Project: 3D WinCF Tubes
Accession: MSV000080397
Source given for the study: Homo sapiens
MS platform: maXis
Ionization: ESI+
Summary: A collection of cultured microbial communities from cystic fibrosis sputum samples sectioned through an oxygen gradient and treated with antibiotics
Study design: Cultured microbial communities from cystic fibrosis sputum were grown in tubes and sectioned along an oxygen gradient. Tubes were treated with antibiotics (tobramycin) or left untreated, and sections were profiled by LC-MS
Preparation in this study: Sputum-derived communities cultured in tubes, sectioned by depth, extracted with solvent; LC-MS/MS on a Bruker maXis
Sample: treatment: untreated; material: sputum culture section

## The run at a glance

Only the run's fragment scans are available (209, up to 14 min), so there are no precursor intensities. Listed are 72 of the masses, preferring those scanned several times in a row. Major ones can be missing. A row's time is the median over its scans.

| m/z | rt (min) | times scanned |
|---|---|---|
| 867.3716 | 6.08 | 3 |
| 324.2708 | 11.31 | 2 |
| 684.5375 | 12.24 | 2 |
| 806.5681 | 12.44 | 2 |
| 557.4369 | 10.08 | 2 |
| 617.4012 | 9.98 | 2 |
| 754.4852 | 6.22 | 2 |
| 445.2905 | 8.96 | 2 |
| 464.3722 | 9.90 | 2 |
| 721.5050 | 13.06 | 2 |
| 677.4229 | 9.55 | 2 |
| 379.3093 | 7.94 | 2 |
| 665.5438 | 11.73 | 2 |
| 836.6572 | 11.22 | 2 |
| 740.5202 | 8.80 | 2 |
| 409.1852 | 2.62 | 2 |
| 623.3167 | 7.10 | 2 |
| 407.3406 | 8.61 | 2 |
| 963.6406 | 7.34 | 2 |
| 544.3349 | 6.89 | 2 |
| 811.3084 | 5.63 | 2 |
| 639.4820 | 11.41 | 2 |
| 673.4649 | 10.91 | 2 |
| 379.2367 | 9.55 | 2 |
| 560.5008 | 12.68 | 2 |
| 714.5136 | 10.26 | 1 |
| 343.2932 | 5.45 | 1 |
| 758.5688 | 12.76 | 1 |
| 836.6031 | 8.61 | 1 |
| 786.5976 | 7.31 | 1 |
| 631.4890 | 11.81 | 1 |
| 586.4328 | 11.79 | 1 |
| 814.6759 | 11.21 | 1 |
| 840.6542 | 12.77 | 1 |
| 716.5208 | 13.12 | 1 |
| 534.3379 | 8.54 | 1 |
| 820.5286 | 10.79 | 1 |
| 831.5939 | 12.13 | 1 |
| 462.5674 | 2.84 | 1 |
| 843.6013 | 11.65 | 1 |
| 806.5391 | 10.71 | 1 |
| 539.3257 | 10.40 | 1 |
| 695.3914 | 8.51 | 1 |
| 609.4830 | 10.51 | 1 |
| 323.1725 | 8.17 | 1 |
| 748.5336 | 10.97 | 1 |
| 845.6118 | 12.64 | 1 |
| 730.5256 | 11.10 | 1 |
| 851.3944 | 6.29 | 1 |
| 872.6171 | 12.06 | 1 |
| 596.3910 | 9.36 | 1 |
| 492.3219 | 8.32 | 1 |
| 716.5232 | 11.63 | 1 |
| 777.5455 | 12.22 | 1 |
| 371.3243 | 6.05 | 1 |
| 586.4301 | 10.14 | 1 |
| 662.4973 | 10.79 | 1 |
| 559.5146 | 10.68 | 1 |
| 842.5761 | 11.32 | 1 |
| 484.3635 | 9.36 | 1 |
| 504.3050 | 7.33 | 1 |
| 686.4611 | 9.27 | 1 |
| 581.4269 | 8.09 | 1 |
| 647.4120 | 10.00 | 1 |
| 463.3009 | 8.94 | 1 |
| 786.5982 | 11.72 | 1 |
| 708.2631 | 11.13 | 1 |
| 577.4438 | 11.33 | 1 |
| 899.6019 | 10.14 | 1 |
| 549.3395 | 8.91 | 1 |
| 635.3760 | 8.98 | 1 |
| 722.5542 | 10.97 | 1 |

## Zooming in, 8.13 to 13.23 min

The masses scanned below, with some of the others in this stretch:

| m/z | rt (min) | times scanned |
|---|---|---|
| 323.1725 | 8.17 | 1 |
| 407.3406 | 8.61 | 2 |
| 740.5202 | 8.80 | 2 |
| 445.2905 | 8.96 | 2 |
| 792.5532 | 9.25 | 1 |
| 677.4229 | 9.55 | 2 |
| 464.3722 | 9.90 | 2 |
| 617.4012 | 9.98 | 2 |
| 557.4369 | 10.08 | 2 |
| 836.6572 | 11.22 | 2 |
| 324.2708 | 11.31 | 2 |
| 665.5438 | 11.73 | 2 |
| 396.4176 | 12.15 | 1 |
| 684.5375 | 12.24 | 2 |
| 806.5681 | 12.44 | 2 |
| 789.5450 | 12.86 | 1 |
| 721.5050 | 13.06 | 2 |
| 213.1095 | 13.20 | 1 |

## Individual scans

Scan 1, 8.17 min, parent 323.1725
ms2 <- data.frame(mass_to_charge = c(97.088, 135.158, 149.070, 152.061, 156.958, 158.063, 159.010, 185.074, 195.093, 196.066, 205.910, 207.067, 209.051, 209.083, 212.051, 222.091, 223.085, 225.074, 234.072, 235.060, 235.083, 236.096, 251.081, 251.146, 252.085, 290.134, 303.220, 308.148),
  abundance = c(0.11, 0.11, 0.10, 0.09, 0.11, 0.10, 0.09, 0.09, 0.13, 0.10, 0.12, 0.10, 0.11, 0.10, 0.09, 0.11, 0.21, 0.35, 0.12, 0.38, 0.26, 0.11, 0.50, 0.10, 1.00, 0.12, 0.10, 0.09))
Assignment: Ion formula probably C20H23N2O2+. A better scan would help confirm this. Some main peaks are unassigned, so the spectrum may be mixed.

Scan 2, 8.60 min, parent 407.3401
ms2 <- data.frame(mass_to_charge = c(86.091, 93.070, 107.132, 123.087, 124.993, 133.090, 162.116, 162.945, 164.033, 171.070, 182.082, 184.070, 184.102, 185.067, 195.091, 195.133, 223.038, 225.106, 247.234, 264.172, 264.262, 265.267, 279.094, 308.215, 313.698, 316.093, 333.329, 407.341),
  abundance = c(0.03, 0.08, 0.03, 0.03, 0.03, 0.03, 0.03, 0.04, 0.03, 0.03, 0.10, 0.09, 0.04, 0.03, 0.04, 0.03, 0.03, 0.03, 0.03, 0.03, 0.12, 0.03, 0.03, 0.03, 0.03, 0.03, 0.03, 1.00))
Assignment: Small ions: 93.070 C7H9+.

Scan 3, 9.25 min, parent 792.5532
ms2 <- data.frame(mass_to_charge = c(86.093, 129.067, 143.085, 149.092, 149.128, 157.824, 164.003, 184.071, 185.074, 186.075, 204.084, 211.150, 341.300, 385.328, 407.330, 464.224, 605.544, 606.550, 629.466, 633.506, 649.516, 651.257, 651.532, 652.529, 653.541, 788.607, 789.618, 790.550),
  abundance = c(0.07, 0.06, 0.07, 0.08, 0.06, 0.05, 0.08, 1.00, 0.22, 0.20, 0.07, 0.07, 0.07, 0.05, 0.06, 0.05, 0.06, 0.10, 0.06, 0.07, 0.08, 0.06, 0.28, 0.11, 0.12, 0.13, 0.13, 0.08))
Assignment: Ion formula probably C45H79NO8P+.
Annotated peaks:
  143.085 C11H11+
  204.084 C8H14NO5+
  385.328 C23H45O4+
  629.466 C39H66O4P+
  651.532 C43H71O4+

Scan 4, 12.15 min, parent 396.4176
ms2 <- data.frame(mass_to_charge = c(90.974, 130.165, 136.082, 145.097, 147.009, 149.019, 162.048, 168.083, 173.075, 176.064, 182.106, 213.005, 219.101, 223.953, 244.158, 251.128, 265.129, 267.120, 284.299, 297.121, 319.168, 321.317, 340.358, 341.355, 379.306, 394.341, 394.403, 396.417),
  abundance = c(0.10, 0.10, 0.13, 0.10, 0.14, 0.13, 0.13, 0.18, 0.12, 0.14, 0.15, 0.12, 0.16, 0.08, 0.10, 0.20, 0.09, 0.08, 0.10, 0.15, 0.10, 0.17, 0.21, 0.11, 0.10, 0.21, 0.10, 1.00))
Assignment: Ion formula probably C26H54NO+. A better scan would help confirm this. Some main peaks are unassigned, so the spectrum may be mixed.

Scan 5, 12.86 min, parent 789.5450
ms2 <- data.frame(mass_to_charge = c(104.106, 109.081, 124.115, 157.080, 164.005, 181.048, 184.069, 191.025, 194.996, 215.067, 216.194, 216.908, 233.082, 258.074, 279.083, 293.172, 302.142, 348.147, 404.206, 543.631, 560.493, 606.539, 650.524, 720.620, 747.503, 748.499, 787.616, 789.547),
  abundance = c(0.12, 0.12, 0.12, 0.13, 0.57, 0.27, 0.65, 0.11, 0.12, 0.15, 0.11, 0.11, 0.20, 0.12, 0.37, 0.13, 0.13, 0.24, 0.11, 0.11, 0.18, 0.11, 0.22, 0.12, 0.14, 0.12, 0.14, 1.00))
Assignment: Ion formula probably C46H78O8P+. This ion alone may not settle the call.

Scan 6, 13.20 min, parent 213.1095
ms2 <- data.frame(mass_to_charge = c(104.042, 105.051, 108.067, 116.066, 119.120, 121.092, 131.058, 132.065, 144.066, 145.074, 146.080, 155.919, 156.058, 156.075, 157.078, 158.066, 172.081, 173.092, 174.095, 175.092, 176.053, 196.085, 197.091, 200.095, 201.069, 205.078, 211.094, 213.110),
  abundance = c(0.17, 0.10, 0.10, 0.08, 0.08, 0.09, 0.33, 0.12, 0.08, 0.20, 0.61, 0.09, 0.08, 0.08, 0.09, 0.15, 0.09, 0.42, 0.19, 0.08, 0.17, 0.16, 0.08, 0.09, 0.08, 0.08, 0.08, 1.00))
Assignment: Small ions: 146.080 C6H12NO3+.

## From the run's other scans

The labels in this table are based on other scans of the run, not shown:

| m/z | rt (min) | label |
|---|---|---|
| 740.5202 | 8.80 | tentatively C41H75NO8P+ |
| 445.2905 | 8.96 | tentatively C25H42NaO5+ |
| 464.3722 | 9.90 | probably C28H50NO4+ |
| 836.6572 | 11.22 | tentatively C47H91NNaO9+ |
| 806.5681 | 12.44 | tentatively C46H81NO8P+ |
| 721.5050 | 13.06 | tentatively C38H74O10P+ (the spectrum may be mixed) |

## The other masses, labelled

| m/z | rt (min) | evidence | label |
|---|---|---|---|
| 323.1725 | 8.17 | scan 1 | tentatively C20H23N2O2+ (the spectrum may be mixed) |
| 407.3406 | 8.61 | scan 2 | no label |
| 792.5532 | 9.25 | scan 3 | tentatively C45H79NO8P+ |
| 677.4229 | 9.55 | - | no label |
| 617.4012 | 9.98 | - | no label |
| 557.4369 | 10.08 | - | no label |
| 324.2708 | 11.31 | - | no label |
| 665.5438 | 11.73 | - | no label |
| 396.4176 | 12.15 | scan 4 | tentatively C26H54NO+ (the spectrum may be mixed) |
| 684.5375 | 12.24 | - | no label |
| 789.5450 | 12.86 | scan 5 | tentatively C46H78O8P+ |
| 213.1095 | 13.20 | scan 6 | no label |